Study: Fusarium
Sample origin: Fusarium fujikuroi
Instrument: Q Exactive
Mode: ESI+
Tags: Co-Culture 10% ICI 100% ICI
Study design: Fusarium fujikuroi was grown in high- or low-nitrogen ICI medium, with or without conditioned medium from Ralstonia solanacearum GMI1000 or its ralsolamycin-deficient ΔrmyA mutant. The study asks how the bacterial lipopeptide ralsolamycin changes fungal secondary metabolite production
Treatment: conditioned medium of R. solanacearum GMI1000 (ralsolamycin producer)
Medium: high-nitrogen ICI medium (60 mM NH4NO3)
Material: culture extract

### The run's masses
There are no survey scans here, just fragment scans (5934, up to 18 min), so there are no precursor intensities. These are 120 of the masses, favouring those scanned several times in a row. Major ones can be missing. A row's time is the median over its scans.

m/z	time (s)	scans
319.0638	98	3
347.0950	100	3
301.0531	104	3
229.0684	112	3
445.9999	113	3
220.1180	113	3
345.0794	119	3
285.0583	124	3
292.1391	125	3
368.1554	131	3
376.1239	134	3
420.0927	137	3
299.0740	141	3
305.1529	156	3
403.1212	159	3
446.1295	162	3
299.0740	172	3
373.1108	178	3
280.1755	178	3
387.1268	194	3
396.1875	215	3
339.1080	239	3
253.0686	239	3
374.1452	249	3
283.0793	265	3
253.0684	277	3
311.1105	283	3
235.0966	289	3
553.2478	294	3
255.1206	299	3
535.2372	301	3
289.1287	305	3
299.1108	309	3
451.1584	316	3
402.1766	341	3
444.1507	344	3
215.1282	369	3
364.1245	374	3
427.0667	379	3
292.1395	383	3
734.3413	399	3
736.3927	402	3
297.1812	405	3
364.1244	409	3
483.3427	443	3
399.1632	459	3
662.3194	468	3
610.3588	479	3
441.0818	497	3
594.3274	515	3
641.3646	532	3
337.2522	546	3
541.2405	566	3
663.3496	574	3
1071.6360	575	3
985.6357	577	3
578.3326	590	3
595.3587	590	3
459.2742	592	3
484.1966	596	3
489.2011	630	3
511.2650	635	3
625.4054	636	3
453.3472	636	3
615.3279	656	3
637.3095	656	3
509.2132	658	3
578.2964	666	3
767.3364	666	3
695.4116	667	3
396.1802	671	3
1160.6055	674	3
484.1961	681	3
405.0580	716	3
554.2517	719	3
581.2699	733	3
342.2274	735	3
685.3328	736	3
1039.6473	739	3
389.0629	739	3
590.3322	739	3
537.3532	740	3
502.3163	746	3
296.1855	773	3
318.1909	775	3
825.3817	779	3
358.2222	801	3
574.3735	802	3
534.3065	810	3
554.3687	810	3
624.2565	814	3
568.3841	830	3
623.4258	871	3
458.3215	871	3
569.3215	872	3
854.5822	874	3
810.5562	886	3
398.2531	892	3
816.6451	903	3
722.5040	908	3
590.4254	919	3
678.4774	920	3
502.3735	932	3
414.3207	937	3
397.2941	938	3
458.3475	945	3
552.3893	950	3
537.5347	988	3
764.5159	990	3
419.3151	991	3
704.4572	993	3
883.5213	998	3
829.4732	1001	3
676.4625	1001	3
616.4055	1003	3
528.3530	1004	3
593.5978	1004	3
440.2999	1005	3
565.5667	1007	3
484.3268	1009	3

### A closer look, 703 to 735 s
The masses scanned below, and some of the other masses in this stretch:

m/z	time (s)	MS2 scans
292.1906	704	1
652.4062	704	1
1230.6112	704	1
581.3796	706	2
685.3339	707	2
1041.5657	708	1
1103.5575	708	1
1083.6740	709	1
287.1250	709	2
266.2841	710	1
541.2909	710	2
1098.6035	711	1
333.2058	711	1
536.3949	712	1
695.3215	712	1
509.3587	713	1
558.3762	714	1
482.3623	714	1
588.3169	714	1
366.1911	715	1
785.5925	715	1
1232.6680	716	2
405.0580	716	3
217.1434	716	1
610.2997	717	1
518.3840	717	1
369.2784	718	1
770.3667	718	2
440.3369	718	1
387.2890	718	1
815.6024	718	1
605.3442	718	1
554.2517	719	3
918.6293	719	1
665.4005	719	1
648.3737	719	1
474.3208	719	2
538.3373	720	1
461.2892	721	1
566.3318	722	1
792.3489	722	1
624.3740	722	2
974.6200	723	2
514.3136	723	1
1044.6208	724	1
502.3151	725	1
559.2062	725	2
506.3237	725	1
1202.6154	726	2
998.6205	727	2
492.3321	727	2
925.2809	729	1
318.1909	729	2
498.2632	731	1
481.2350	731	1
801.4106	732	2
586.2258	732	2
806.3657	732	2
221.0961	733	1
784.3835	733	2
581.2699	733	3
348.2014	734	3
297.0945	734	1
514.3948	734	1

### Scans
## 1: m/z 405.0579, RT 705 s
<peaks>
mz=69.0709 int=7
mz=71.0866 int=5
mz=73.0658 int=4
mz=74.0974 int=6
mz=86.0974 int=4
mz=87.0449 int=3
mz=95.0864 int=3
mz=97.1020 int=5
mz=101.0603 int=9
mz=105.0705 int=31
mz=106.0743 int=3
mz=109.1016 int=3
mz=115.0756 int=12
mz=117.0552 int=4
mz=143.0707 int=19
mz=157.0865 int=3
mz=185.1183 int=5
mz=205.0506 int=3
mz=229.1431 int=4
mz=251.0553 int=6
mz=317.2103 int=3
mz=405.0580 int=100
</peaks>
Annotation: Low-mass fragments fit 115.0756 C6H11O2+, 105.0705 C8H9+, 101.0603 C5H9O2+, 97.1020 C7H13+, 86.0974 C5H12N+.

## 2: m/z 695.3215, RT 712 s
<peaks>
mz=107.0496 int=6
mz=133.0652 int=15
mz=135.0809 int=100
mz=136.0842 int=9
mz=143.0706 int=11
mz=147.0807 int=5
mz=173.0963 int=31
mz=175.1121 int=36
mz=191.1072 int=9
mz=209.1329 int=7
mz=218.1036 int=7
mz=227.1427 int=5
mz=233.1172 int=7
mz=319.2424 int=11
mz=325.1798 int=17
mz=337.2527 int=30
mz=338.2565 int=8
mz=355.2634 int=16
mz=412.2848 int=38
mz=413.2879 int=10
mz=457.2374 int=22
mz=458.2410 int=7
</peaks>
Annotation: Low-mass fragments fit 135.0809 C9H11O+, 107.0496 C7H7O+.

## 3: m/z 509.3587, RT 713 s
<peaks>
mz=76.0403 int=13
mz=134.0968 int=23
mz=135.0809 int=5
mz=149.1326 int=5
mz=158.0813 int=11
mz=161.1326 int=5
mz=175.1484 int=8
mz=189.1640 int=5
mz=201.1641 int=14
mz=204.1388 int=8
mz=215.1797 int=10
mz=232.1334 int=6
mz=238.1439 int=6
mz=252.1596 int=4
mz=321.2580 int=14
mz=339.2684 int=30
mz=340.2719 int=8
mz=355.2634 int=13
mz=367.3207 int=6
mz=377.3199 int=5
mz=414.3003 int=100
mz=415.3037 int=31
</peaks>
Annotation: Likely formula C28H45NO6 ([M+NH4]+, ion C28H49N2O6+).
Structure candidates for C28H45NO6 [M+NH4]+, most likely first:
- CC(=O)OC1CCC2(C)C(C1)CC(O)C1C2CCC2(C)C(C(C)CCC(=O)NCC(=O)O)CCC12 (in silico): 0.10
- CC(=O)OC1CC2CC(O)CCC2(C)C2CCC3(C)C(C(C)CCC(=O)NCC(=O)O)CCC3C12 (in silico): 0.03
- something else: 0.87

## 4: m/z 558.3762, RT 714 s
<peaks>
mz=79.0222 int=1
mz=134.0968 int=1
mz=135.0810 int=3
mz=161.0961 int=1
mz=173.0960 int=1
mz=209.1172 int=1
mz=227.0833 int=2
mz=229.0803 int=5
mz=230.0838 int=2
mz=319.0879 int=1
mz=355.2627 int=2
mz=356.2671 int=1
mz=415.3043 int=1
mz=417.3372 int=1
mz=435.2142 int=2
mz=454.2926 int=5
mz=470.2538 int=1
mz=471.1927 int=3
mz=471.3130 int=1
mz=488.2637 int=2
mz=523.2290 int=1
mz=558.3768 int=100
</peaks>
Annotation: Likely formula C31H53NO6 ([M+Na]+, ion C31H53NNaO6+). Another ion of the same compound would help confirm this.

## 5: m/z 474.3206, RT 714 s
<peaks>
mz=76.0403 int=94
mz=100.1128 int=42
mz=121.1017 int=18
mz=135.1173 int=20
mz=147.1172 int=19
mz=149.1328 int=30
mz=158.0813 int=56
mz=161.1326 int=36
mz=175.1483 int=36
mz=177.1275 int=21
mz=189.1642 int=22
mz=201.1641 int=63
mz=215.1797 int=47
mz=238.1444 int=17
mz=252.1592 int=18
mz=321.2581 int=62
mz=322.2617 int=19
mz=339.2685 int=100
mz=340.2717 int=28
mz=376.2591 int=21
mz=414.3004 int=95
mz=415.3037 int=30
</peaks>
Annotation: Ion formula C28H44NO5+; adduct and structure open. Class: Steroids and steroid derivatives.

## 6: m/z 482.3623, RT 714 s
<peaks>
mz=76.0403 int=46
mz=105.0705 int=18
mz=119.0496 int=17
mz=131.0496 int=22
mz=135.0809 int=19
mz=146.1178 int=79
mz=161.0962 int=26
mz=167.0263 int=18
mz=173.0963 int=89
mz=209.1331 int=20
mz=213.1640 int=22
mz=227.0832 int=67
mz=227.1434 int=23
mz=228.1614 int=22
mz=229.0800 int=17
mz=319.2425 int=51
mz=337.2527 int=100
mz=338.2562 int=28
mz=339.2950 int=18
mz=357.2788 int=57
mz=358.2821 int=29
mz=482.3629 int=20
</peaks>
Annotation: Tentative composition C31H48NO3+. Another ion of the same compound would help confirm this.

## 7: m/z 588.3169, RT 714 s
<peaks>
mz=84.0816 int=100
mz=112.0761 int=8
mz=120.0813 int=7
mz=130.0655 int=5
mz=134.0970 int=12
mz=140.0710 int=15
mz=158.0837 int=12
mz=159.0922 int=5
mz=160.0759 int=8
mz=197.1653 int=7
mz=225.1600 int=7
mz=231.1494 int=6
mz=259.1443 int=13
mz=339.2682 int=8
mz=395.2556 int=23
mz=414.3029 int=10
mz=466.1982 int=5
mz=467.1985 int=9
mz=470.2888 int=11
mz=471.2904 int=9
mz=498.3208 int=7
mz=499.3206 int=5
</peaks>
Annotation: Likely formula C33H41N5O5 ([M+H]+, ion C33H42N5O5+). Class: Carboxylic acids and derivatives.

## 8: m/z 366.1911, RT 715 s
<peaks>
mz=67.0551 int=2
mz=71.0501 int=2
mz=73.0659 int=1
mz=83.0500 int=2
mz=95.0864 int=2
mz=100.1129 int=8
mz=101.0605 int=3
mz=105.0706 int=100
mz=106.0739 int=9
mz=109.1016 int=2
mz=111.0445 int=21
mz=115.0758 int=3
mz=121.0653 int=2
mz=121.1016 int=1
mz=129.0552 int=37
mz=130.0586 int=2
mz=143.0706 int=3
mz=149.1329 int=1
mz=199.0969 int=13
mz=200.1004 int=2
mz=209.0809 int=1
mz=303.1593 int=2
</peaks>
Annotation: Tentative composition C19H28NO6+.

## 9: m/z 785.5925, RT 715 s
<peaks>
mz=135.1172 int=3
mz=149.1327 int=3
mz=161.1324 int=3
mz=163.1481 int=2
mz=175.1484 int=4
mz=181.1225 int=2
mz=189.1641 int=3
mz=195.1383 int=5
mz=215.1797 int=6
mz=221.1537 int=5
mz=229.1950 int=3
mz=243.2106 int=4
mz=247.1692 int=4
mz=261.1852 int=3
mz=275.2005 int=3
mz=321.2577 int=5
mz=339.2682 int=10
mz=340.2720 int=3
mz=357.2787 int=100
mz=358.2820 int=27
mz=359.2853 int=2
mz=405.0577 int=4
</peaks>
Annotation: Ion formula C48H81O8+; adduct and structure open. Class: Steroids and steroid derivatives.

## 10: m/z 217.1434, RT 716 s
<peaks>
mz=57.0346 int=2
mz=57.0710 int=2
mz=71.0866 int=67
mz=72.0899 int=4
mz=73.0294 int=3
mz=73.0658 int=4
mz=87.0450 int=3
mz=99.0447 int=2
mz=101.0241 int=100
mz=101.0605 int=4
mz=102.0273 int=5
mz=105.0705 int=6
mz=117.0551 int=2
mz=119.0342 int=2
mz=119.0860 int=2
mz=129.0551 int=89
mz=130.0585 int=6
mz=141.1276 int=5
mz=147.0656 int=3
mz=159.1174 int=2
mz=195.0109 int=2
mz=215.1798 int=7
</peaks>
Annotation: Likely formula C11H20O4 ([M+H]+, ion C11H21O4+).

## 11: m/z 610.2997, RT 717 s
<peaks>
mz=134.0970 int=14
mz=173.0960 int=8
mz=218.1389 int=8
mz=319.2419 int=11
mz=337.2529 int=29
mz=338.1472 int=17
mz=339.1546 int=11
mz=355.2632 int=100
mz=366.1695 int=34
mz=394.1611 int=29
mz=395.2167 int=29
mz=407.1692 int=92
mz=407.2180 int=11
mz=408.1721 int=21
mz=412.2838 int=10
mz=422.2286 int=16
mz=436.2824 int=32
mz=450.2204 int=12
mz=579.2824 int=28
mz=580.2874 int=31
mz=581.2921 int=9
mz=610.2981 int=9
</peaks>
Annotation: Comes out with scan 7, and the two masses fit one molecule, C33H41N5O5, as [M+H]+ there and [M+Na]+ here. So this ion is probably C33H41N5NaO5+.

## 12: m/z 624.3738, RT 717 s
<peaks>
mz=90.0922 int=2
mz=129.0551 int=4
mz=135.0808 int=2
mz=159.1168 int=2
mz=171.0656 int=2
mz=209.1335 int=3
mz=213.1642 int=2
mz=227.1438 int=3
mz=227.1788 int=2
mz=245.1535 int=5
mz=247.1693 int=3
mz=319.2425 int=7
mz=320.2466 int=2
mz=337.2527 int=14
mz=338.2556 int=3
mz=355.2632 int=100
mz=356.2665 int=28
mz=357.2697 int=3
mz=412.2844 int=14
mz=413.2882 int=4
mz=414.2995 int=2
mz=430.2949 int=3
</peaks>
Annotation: Tentative composition C33H54NO10+.

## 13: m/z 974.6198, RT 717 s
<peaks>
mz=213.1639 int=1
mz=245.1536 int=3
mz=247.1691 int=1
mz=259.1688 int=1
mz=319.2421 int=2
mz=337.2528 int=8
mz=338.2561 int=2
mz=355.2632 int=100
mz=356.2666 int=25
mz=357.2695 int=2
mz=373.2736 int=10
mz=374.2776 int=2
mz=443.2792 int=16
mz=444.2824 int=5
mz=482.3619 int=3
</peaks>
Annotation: Tentative composition C54H88NO14+. Another ion of the same compound would help confirm this.

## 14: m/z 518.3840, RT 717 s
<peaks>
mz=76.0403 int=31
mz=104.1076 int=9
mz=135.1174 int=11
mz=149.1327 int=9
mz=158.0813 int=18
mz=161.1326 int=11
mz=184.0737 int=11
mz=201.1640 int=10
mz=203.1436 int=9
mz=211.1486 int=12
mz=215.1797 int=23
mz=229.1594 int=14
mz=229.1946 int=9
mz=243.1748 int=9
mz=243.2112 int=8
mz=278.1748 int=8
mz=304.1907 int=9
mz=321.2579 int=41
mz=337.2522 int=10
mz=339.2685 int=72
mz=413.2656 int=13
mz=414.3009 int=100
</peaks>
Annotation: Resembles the [M+H]+ spectrum of glycodeoxycholic acid (CC(CCC(=O)NCC(=O)O)C1CCC2C3CCC4CC(O)CCC4(C)C3CC(O)C12C, m/z 450.3214); the precursor differs by +C5H8. 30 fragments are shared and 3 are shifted. That gives C31H51NO5 ([M+H]+). The formula is firmer than the structure.

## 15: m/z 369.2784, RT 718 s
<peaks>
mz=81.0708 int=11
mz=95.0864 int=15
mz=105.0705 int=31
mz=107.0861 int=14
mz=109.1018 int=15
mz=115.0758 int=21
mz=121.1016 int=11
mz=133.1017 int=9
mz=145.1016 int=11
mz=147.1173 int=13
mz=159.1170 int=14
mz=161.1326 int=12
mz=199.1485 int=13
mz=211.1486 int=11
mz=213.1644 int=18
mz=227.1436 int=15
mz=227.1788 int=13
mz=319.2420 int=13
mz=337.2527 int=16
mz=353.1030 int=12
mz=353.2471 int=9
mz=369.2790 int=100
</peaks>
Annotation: Likely formula C25H40O4 ([M+H-2H2O]+, ion C25H37O2+). Class: Steroids and steroid derivatives.

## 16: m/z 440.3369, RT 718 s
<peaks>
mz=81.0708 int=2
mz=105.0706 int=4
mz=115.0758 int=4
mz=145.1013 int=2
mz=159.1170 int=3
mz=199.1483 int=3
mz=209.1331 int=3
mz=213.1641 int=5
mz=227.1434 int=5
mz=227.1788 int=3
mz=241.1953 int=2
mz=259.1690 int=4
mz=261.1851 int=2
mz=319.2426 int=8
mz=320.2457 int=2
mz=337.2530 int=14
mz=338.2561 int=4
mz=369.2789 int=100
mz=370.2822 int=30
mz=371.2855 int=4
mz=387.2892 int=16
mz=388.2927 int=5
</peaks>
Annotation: [M+NH4]+ of C25H42O5: Cholic Acid, Methyl Ester, COC(=O)CCC(C)C1CCC2C3C(O)CC4CC(O)CCC4(C)C3CC(O)C12C, or an isomer much like it. Class: Steroids and steroid derivatives.
Structure candidates for C25H42O5 [M+NH4]+, most likely first:
- Cholic Acid, Methyl Ester, COC(=O)CCC(C)C1CCC2C3C(O)CC4CC(O)CCC4(C)C3CC(O)C12C: 0.27
- CC(CC(C)C1CCC2C3C(O)CC4CC(O)CCC4(C)C3CC(O)C12C)C(=O)O: 0.06
- COC(=O)CCC(C)C1CC(O)C2C3C(O)CC4CC(O)CCC4(C)C3CCC12C: 0.03
- something else: 0.64

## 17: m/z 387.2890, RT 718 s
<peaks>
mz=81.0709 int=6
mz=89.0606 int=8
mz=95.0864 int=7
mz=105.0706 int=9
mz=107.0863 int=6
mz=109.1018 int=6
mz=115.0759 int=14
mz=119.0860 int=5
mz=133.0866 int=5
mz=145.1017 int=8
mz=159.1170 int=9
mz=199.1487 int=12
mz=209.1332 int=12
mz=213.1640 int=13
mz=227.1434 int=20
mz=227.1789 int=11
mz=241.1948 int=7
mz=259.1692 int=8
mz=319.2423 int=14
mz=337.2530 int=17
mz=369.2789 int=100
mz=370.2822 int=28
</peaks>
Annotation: Elutes with scan 16, and the two masses fit one molecule, C25H42O5, as [M+NH4]+ there and [M+H-2H2O]+ here. So this ion is probably C25H39O3+.

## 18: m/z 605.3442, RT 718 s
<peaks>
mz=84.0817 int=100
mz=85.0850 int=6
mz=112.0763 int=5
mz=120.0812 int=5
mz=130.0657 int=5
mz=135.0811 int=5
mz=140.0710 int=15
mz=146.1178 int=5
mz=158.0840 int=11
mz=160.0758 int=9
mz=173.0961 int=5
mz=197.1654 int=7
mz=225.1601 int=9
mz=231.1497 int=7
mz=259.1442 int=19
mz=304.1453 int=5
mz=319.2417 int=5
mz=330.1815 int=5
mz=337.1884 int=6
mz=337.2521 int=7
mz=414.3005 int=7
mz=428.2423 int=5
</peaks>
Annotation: Elutes with scan 7, and together they fit one molecule, C33H41N5O5, as [M+H]+ there and [M+NH4]+ here. The ion is then C33H45N6O5+.

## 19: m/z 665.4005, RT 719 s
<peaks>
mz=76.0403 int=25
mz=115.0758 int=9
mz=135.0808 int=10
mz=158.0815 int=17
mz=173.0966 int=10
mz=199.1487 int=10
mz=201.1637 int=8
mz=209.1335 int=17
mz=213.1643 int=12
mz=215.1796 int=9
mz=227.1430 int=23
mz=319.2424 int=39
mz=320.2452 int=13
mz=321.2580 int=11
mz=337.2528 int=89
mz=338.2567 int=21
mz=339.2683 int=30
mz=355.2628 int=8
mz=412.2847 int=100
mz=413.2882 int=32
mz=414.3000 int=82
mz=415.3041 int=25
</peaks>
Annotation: Ranked ion formulas (unconfirmed): C35H57N2O10+, score 0.13. Low-mass fragments fit 158.0815 C7H12NO3+, 135.0808 C9H11O+, 115.0758 C6H11O2+.

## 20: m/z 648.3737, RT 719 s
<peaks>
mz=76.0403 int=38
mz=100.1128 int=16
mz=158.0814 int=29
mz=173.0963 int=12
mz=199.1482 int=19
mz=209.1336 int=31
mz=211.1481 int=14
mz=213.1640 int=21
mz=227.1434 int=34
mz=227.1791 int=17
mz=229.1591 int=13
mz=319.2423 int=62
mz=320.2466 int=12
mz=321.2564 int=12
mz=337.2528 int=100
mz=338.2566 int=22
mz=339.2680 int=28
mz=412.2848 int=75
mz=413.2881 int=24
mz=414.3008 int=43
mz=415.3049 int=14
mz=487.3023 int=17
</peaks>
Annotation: Low-mass fragments fit 100.1128 C6H14N+, 76.0403 C2H6NO2+.

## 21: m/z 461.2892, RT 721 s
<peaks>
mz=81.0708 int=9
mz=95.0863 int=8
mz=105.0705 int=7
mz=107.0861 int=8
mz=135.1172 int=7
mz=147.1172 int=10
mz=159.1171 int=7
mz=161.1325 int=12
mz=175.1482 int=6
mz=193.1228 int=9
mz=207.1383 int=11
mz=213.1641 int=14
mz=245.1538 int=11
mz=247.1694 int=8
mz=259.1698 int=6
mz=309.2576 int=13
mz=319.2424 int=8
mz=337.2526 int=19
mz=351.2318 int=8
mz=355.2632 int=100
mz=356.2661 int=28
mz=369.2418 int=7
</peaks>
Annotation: Likely formula C27H40O6 ([M+H]+, ion C27H41O6+).

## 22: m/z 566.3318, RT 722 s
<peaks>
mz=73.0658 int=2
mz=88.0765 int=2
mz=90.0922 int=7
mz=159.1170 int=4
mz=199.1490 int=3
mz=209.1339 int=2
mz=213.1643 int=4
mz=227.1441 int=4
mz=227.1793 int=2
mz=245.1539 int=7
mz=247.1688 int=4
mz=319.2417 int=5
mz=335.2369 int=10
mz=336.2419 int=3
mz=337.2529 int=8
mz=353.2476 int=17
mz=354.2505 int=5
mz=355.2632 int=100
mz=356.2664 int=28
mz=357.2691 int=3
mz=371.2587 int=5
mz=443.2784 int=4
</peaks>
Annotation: Ion formula C30H48NO9+; adduct and structure open. Class: Steroids and steroid derivatives.

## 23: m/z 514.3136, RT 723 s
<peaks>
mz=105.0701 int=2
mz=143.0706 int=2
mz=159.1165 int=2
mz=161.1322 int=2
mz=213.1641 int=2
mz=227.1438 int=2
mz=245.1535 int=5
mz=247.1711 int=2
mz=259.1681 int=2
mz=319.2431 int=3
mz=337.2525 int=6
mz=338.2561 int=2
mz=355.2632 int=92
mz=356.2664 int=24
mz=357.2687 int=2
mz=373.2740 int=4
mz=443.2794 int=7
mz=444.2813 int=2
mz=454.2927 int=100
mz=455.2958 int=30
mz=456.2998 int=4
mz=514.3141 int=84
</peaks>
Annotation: Likely formula C28H45NO6 ([M+Na]+, ion C28H45NNaO6+). Class: Steroids and steroid derivatives.

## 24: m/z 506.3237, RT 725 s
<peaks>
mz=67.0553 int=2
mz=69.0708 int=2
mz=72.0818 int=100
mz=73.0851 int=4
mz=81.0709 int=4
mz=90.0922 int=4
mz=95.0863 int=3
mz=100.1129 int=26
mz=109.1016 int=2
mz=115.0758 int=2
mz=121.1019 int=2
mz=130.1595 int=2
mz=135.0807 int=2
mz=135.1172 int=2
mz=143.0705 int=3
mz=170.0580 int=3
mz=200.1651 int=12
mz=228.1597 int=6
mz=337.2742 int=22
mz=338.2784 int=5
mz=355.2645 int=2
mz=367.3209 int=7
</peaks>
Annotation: Likely formula C25H48NO7P ([M+H]+, ion C25H49NO7P+). Class: Glycerophospholipids.
Structure candidates for C25H48NO7P [M+H]+, most likely first:
- CCCCCC=CCC=CCCCCCCCC(=O)OC(CO)COP(=O)(O)OCCN(C)C: 0.14
- CCCCCC=CCC=CCCCCCCCC(=O)OCC(O)COP(=O)(O)OCCN(C)C (in silico): 0.10
- something else: 0.76

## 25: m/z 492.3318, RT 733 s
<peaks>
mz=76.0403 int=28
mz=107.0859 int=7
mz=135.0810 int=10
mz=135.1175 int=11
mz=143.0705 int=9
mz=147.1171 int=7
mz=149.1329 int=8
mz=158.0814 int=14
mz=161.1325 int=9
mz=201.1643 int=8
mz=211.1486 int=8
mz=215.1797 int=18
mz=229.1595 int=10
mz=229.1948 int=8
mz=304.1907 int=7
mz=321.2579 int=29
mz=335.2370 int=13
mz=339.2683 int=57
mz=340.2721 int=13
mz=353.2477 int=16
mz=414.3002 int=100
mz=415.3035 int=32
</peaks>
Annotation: Comes out with scan 23, and the two masses fit one molecule, C28H45NO6, as [M+Na]+ there and [M+H]+ here. That would make the ion C28H46NO6+.

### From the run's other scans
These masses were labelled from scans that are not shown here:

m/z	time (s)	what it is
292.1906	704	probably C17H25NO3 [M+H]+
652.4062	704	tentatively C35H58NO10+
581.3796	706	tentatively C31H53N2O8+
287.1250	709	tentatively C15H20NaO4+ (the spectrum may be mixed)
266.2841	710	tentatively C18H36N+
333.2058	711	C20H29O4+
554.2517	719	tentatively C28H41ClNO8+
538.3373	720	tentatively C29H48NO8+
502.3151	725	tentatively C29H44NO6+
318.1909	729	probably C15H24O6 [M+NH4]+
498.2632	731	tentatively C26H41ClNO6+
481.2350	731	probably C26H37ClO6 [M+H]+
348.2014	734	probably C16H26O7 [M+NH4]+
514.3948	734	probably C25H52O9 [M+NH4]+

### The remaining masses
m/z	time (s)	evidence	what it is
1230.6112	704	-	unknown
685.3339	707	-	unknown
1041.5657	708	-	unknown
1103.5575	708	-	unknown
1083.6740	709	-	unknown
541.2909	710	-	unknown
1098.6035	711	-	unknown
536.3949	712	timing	probably [M+H]+ of the molecule that gives 558.3762 (C31H53NO6)
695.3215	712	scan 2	unknown
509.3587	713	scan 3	probably C28H45NO6 [M+NH4]+
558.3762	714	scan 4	probably C31H53NO6 [M+Na]+
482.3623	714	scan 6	tentatively C31H48NO3+
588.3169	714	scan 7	probably C33H41N5O5 [M+H]+
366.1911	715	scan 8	tentatively C19H28NO6+
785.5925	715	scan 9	C48H81O8+
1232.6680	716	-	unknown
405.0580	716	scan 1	unknown
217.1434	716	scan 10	probably C11H20O4 [M+H]+
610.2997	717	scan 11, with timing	probably [M+Na]+ of the molecule that gives 588.3169 (C33H41N5O5)
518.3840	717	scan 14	probably C31H51NO5 [M+H]+
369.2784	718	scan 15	probably C25H40O4 [M+H-2H2O]+
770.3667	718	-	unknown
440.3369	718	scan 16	Cholic Acid, Methyl Ester or an isomer, C25H42O5 [M+NH4]+
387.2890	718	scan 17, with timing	probably [M+H-2H2O]+ of the molecule that gives 440.3369 (Cholic Acid, Methyl Ester or an isomer)
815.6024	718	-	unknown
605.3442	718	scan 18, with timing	probably [M+NH4]+ of the molecule that gives 588.3169 (C33H41N5O5)
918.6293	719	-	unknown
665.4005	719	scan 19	unknown
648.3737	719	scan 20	unknown
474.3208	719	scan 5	C28H44NO5+
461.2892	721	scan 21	probably C27H40O6 [M+H]+
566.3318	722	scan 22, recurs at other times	C30H48NO9+ (perhaps background, or a peak's tail)
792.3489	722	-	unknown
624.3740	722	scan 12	tentatively C33H54NO10+
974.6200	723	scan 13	tentatively C54H88NO14+
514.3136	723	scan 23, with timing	probably [M+Na]+ of the molecule that gives 492.3321 (C28H45NO6)
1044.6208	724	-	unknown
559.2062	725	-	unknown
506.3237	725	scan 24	probably C25H48NO7P [M+H]+
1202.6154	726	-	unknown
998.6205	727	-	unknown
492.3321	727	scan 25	probably C28H45NO6 [M+H]+
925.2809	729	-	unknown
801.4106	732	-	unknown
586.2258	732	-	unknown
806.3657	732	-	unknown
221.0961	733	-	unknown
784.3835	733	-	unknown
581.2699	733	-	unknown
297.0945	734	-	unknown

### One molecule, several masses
- At 714 s, 2 masses probably come from one molecule, C31H53NO6: 558.3762 [M+Na]+ and 536.3949 [M+H]+.
- At 714 s, 3 masses probably come from one molecule, C33H41N5O5: 588.3169 [M+H]+, 610.2997 [M+Na]+ and 605.3442 [M+NH4]+.
- At 718 s, 2 masses probably come from one molecule, Cholic Acid, Methyl Ester or an isomer (C25H42O5): 440.3369 [M+NH4]+ and 387.2890 [M+H-2H2O]+.
- At 727 s, 2 masses probably come from one molecule, C28H45NO6: 492.3321 [M+H]+ and 514.3136 [M+Na]+.